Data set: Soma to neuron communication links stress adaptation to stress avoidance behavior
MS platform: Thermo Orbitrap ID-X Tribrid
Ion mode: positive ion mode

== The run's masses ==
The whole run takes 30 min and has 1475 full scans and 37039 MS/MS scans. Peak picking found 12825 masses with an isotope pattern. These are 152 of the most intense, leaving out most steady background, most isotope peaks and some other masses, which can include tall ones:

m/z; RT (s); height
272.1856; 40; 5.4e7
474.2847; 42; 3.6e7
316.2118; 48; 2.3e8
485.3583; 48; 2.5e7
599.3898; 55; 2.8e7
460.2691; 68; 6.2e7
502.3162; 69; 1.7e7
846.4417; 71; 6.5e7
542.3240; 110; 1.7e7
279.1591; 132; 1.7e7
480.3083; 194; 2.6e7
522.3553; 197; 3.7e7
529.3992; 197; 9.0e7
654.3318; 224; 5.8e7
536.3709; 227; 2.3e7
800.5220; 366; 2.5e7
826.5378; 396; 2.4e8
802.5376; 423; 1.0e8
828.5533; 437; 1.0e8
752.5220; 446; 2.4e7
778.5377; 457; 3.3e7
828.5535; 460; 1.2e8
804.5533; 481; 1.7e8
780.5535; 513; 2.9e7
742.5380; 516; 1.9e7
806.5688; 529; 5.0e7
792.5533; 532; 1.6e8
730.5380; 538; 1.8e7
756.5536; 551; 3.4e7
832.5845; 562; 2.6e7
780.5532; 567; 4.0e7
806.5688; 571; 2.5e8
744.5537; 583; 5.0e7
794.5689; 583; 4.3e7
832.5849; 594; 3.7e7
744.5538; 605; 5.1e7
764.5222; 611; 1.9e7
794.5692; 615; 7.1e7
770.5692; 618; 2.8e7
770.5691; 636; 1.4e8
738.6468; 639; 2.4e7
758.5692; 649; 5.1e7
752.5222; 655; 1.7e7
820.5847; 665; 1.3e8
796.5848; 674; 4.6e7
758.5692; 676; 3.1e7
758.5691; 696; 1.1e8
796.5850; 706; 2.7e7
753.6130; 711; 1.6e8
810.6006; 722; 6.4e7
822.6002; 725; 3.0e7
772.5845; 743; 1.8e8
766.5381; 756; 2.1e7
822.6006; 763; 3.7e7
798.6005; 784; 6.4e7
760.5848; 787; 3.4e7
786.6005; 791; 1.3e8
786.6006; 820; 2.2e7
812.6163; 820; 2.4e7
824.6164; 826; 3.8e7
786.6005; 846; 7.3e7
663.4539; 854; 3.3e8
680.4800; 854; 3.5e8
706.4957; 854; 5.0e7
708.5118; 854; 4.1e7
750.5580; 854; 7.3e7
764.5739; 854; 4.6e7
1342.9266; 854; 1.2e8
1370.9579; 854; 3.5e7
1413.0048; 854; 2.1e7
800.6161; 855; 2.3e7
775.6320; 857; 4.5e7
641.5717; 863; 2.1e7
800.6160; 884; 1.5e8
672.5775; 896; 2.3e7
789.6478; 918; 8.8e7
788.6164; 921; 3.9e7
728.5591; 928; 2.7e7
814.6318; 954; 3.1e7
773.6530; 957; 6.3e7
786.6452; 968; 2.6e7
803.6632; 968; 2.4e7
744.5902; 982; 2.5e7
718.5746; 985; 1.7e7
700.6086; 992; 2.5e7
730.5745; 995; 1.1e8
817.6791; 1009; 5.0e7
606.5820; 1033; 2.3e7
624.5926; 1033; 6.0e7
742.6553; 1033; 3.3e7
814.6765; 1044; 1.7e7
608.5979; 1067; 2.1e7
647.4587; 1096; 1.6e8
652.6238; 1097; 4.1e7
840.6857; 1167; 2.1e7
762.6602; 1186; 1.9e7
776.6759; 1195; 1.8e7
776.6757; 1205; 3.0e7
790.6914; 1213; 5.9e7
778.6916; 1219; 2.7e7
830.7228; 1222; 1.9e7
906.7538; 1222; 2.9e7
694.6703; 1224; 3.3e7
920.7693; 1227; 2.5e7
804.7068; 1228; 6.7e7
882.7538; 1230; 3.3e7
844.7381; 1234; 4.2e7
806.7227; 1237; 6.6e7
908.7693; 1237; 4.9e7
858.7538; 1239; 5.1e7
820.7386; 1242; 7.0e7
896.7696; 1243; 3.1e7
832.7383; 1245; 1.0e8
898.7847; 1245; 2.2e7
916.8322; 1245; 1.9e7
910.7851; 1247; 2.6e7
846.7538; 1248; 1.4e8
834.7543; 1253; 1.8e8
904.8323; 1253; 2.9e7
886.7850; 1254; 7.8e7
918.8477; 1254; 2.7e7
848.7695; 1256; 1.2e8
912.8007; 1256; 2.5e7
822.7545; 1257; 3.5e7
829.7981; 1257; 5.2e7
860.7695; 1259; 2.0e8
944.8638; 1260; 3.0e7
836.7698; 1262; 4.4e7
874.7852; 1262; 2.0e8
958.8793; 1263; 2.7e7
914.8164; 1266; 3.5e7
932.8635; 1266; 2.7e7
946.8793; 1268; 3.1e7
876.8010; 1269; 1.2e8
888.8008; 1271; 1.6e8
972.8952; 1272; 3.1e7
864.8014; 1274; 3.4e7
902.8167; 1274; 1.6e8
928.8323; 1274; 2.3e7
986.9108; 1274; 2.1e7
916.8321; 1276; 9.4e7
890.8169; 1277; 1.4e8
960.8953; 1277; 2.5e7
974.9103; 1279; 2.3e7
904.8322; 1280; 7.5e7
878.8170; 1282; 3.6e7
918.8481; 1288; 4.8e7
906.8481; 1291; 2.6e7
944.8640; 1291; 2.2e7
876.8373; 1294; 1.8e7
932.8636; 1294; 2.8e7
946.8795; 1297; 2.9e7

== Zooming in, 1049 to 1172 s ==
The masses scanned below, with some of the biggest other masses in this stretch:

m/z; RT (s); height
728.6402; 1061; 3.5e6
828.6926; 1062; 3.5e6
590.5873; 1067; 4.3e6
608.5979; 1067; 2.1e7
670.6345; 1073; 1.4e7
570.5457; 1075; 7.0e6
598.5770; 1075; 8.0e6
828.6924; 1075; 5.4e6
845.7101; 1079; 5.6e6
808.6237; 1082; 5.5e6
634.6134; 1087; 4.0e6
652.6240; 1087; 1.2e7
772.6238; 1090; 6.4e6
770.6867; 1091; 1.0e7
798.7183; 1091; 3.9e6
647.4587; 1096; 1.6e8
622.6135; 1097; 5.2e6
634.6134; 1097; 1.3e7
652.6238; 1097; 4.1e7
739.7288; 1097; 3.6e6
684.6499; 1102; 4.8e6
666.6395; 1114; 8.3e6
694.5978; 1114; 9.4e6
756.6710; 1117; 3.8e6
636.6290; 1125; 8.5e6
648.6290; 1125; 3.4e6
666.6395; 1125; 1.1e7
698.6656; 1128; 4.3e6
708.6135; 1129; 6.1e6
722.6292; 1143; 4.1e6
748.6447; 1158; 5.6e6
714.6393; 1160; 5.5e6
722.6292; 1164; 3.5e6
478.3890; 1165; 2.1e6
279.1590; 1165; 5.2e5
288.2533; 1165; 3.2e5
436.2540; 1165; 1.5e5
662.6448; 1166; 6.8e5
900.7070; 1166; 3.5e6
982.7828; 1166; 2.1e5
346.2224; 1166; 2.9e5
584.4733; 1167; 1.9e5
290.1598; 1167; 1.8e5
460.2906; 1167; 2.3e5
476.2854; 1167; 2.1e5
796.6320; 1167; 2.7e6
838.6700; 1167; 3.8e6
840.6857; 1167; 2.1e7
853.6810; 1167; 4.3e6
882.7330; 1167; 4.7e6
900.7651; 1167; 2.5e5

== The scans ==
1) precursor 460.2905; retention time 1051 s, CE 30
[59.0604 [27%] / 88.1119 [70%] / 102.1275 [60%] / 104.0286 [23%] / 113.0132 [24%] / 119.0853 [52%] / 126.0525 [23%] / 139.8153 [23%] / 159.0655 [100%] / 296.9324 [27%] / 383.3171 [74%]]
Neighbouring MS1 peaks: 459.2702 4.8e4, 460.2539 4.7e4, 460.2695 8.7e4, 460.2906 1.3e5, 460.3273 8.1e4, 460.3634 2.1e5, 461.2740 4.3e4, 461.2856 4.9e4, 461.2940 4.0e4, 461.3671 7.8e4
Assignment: Small ions: 119.0853 C9H11+, 102.1275 C6H16N+, 88.1119 C5H14N+, 59.0604 C2H7N2+. The spectrum may be mixed.

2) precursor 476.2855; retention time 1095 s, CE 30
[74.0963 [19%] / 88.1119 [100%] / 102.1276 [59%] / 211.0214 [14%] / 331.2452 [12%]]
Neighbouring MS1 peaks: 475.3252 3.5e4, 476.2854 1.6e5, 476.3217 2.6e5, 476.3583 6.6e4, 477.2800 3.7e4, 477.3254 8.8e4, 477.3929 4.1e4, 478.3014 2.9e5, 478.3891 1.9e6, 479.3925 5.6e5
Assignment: Small ions: 102.1276 C6H16N+, 88.1119 C5H14N+, 74.0963 C4H12N+. The spectrum may be mixed.

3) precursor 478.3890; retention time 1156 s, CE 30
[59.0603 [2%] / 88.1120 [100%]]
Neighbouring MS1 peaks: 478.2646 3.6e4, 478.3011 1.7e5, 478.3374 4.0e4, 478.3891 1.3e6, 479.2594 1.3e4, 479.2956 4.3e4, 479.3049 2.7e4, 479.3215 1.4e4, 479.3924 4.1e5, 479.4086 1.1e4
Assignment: Composition C29H52NO4+; not identified further.
Peaks:
  88.1120 = C5H14N+

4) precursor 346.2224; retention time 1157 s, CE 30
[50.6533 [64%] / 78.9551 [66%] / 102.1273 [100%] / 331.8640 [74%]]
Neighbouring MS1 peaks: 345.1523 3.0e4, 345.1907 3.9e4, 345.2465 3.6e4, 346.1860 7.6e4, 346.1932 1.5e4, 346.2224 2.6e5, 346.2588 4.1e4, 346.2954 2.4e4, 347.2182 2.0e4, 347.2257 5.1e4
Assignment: Tentative composition C17H32NO6+. A better scan would help confirm this. Much of the strong signal is not assigned to this ion.

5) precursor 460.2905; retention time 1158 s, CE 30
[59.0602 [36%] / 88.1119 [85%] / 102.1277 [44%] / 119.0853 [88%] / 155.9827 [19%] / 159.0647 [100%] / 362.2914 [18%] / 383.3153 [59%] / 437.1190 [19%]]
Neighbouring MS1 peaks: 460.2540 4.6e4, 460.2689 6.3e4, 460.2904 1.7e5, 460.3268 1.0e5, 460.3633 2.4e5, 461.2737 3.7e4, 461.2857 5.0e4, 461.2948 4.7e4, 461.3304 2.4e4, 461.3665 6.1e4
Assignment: Small ions: 159.0647 C7H11O4+, 119.0853 C9H11+, 102.1277 C6H16N+, 88.1119 C5H14N+, 59.0602 C2H7N2+. The spectrum may be mixed.

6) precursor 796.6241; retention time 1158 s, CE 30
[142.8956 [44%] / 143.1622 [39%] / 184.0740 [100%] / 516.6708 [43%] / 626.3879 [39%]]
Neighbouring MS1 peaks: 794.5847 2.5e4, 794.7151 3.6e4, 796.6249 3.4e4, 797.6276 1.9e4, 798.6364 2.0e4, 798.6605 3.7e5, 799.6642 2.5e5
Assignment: Level 3: PC O-38:4 | C46H86NO7P | [M+H]+.

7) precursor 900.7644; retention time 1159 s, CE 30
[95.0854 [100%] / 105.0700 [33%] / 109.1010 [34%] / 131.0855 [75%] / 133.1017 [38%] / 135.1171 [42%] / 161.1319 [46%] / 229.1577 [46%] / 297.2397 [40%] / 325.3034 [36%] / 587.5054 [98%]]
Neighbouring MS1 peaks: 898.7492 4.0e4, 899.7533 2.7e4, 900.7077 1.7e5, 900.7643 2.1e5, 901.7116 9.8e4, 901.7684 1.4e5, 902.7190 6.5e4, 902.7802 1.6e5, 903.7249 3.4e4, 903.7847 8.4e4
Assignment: Tentative composition C56H102NO7+.
Peaks:
  95.0854 = C7H11+
  105.0700 = C8H9+
  109.1010 = C8H13+
  131.0855 = C10H11+
  133.1017 = C10H13+
  135.1171 = C10H15+
  161.1319 = C12H17+
  229.1577 = C16H21O+

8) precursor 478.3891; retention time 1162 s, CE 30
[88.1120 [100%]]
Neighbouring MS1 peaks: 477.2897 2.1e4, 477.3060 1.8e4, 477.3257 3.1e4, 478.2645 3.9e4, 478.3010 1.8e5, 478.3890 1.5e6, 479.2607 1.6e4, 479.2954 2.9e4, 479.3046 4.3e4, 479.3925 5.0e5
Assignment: Composition C29H52NO4+; not identified further.
Peaks:
  88.1120 = C5H14N+

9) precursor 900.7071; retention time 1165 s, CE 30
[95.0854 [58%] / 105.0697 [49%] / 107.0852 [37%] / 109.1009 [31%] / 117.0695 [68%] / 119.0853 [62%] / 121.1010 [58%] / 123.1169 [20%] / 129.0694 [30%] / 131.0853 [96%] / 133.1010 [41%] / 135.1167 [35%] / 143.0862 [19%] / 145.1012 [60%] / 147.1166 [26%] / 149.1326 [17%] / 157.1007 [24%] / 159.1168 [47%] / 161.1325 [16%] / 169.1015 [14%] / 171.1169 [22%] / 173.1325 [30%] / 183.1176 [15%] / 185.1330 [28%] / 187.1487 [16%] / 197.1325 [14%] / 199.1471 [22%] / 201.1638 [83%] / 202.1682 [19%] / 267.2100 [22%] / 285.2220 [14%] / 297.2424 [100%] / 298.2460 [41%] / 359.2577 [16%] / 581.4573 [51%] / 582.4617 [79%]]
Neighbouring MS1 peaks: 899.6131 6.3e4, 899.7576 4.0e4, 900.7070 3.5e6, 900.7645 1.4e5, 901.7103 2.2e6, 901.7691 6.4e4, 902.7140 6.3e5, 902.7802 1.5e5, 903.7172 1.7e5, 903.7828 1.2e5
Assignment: Composition C58H94NO6+; not identified further.
Peaks:
  95.0854 = C7H11+
  105.0697 = C8H9+
  107.0852 = C8H11+
  109.1009 = C8H13+
  117.0695 = C9H9+
  119.0853 = C9H11+
  121.1010 = C9H13+
  123.1169 = C9H15+
  129.0694 = C10H9+
  131.0853 = C10H11+
  133.1010 = C10H13+
  135.1167 = C10H15+
  143.0862 = C11H11+
  145.1012 = C11H13+
  147.1166 = C11H15+
  149.1326 = C11H17+
  157.1007 = C12H13+
  159.1168 = C12H15+
  161.1325 = C12H17+
  169.1015 = C13H13+
  171.1169 = C13H15+
  173.1325 = C13H17+
  185.1330 = C14H17+
  187.1487 = C14H19+
  197.1325 = C15H17+
  199.1471 = C15H19+
  201.1638 = C15H21+
  267.2100 = C20H27+
  297.2424 = C18H33O3+
  359.2577 = C23H35O3+
  581.4573 = C41H59NO+•
  582.4617 = C38H62O4+•

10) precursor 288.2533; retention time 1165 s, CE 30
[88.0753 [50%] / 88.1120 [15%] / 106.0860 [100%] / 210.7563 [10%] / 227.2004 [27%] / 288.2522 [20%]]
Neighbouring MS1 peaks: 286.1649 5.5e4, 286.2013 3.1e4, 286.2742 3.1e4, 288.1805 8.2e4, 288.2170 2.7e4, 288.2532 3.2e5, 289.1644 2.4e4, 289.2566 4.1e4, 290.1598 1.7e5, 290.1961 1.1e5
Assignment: [M+H]+ of C16H33NO3: Lauryl diethanolamide, CCCCCCCCCCCC(=O)N(CCO)CCO, or an isomer much like it. Likely class: Fatty Acyls.
Possible structures for C16H33NO3 [M+H]+ (probability):
  Lauryl diethanolamide, CCCCCCCCCCCC(=O)N(CCO)CCO (0.16)
  something else (0.84)
Peaks:
  88.0753 = C4H10NO+
  88.1120 = C5H14N+
  106.0860 = C4H12NO2+
  227.2004 = C14H27O2+
  288.2522 = precursor

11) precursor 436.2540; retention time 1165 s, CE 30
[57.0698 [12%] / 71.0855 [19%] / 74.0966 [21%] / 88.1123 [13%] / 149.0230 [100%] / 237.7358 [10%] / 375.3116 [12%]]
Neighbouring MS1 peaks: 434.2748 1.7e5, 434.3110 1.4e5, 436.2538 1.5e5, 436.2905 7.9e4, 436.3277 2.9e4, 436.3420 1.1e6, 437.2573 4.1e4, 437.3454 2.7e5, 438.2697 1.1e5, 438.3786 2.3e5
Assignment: Small ions: 88.1123 C5H14N+, 74.0966 C4H12N+, 71.0855 C5H11+, 57.0698 C4H9+. The spectrum may be mixed.

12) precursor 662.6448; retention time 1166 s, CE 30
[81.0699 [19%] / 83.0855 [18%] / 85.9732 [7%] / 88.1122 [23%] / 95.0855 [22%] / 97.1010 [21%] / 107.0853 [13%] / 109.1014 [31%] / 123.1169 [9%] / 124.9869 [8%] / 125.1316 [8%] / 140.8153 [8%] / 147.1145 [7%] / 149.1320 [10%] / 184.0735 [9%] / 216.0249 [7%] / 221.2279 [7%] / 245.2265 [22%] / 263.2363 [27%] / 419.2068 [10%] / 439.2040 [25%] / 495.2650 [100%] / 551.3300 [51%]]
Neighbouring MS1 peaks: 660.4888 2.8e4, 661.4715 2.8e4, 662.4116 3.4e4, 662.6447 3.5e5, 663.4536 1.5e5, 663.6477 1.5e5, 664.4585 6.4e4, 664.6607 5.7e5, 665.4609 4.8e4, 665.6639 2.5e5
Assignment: Composition C43H84NO3+; not identified further. A better scan would help confirm this.
Peaks:
  81.0699 = C6H9+
  83.0855 = C6H11+
  88.1122 = C5H14N+
  95.0855 = C7H11+
  97.1010 = C7H13+
  107.0853 = C8H11+
  109.1014 = C8H13+
  123.1169 = C9H15+
  125.1316 = C9H17+
  149.1320 = C11H17+
  245.2265 = C18H29+
  263.2363 = C18H31O+

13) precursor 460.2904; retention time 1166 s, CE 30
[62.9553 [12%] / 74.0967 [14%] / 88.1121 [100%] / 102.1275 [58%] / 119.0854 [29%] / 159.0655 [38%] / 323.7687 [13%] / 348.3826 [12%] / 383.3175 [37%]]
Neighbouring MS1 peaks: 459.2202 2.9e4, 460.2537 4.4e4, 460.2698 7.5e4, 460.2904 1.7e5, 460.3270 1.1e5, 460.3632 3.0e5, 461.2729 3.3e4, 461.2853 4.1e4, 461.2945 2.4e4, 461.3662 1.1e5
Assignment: Small ions: 119.0854 C9H11+, 102.1275 C6H16N+, 88.1121 C5H14N+, 74.0967 C4H12N+. The spectrum may be mixed.

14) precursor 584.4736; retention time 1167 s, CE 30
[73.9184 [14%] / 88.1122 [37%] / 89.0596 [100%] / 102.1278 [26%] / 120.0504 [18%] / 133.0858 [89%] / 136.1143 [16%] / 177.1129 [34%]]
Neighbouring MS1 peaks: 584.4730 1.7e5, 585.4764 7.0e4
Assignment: Composition C30H66NO9+; not identified further.
Peaks:
  89.0596 = C4H9O2+
  133.0858 = C6H13O3+

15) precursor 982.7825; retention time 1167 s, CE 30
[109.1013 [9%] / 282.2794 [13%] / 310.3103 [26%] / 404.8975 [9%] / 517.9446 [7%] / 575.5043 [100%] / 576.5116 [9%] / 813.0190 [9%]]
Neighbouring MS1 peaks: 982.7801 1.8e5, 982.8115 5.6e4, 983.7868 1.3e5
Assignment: Tentatively CCCCCCC=CCCCCCCCC(=O)OC(COC(=O)CCCCCCCC=CCCCCCCCC)COP(=O)(O)OCCNC(=O)CCCCCCCCCCCCCCCCC or a related isomer (C57H108NO9P, [M+H]+). Likely class: Glycerophospholipids.
Peaks:
  109.1013 = C8H13+
  282.2794 = C18H36NO+
  310.3103 = C20H40NO+
  576.5116 = C33H71NO4P+

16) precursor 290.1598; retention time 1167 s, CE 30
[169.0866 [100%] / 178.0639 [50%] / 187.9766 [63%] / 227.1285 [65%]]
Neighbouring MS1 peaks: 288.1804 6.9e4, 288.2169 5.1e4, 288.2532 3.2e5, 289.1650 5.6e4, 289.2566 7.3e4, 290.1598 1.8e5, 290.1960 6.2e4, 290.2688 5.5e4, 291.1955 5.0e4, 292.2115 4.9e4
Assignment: Tentative composition C13H24NO6+. A better scan would help confirm this.

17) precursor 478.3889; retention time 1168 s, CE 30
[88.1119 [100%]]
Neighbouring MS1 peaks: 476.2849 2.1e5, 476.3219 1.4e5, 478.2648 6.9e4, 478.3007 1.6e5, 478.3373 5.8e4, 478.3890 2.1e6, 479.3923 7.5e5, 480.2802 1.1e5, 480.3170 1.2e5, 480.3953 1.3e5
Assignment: Composition C29H52NO4+; not identified further.
Peaks:
  88.1119 = C5H14N+

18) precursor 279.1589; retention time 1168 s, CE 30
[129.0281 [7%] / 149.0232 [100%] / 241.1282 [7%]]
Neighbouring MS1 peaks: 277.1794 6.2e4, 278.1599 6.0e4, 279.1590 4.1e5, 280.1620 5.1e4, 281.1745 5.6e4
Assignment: Tentative composition C16H23O4+. Likely class: Benzene and substituted derivatives.
Possible structures for C16H22O4 [M+H]+ (probability):
  Dibutyl phthalate, CCCCOC(=O)c1ccccc1C(=O)OCCCC (0.26)
  Diisobutyl phthalate, CC(C)COC(=O)c1ccccc1C(=O)OCC(C)C (0.05)
  Octyl hydrogen phthalate, CCCCCCCCOC(=O)c1ccccc1C(=O)O (0.05)
  MEHP, CCCCC(CC)COC(=O)c1ccccc1C(=O)O (0.03)
  something else (0.61)
Peaks:
  149.0232 = C8H5O3+

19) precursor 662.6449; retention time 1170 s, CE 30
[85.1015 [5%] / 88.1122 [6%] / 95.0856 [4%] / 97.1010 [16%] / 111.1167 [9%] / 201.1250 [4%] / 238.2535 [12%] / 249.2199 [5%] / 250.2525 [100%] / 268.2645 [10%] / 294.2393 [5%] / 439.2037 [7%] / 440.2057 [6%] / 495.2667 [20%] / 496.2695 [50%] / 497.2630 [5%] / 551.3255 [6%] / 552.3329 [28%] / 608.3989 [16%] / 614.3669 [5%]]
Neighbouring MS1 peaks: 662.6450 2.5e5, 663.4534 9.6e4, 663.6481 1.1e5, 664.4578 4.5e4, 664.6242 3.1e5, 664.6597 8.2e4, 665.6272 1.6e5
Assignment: Ion C43H84NO3+, likely [M+H]+ of C43H83NO3; structure open.
Peaks:
  85.1015 = C6H13+
  88.1122 = C5H14N+
  95.0856 = C7H11+
  97.1010 = C7H13+
  111.1167 = C8H15+
  238.2535 = C16H32N+
  250.2525 = C17H32N+

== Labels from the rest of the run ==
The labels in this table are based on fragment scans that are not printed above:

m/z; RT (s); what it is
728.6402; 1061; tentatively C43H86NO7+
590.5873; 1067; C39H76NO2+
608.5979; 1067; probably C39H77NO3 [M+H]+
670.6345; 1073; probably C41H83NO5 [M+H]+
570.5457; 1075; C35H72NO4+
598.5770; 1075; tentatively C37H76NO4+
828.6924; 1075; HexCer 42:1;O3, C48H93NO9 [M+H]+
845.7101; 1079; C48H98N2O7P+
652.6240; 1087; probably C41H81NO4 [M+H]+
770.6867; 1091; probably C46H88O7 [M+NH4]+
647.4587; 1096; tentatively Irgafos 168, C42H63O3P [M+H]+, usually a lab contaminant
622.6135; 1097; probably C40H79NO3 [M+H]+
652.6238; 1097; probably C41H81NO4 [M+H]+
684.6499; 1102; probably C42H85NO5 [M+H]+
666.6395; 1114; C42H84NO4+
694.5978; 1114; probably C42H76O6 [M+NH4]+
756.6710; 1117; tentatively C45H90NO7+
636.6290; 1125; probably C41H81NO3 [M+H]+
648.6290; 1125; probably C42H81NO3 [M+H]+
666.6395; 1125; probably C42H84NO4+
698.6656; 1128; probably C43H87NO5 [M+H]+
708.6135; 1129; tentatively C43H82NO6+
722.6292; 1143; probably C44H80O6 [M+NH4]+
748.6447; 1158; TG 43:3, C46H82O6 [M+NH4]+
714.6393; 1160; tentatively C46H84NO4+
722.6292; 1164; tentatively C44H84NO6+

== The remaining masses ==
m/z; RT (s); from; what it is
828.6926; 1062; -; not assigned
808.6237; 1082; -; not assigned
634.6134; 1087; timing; probably [M+H-H2O]+ of the molecule that gives 652.6240 (C41H81NO4)
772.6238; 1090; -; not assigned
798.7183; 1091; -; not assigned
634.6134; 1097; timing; probably [M+H-H2O]+ of the molecule that gives 652.6238 (C41H81NO4)
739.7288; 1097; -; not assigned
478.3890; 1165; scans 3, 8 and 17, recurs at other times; C29H52NO4+ (perhaps background, or a peak's tail)
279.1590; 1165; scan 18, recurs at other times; tentatively C16H23O4+ (perhaps background, or a peak's tail)
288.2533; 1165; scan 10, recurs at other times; Lauryl diethanolamide or an isomer, C16H33NO3 [M+H]+, usually a lab contaminant (perhaps background, or a peak's tail)
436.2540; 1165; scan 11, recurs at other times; not assigned (perhaps background, or a peak's tail)
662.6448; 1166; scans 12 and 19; probably C43H83NO3 [M+H]+
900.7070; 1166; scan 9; C58H94NO6+
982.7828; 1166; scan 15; tentatively CCCCCCC=CCCCCCCCC(=O)OC(COC(=O)CCCCCCCC=CCCCCCCCC)COP(=O)(O)OCCNC(=O)CCCCCCCCCCCCCCCCC or an isomer, C57H108NO9P [M+H]+
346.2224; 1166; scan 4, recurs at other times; tentatively C17H32NO6+ (the spectrum may be mixed) (perhaps background, or a peak's tail)
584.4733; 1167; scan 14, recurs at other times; C30H66NO9+ (perhaps background, or a peak's tail)
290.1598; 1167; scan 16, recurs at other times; tentatively C13H24NO6+ (perhaps background, or a peak's tail)
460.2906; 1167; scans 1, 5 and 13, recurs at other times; not assigned (perhaps background, or a peak's tail)
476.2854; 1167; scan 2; not assigned
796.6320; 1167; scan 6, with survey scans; probably an isotope peak of 795.6284, and not the ion that its scan alone suggests
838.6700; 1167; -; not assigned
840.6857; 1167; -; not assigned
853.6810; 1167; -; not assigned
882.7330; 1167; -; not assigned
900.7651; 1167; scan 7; tentatively C56H102NO7+

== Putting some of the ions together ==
- At 1087 s, 2 masses probably come from one molecule, C41H81NO4: 652.6240 [M+H]+ and 634.6134 [M+H-H2O]+.
- At 1097 s, 2 masses probably come from one molecule, C41H81NO4: 652.6238 [M+H]+ and 634.6134 [M+H-H2O]+.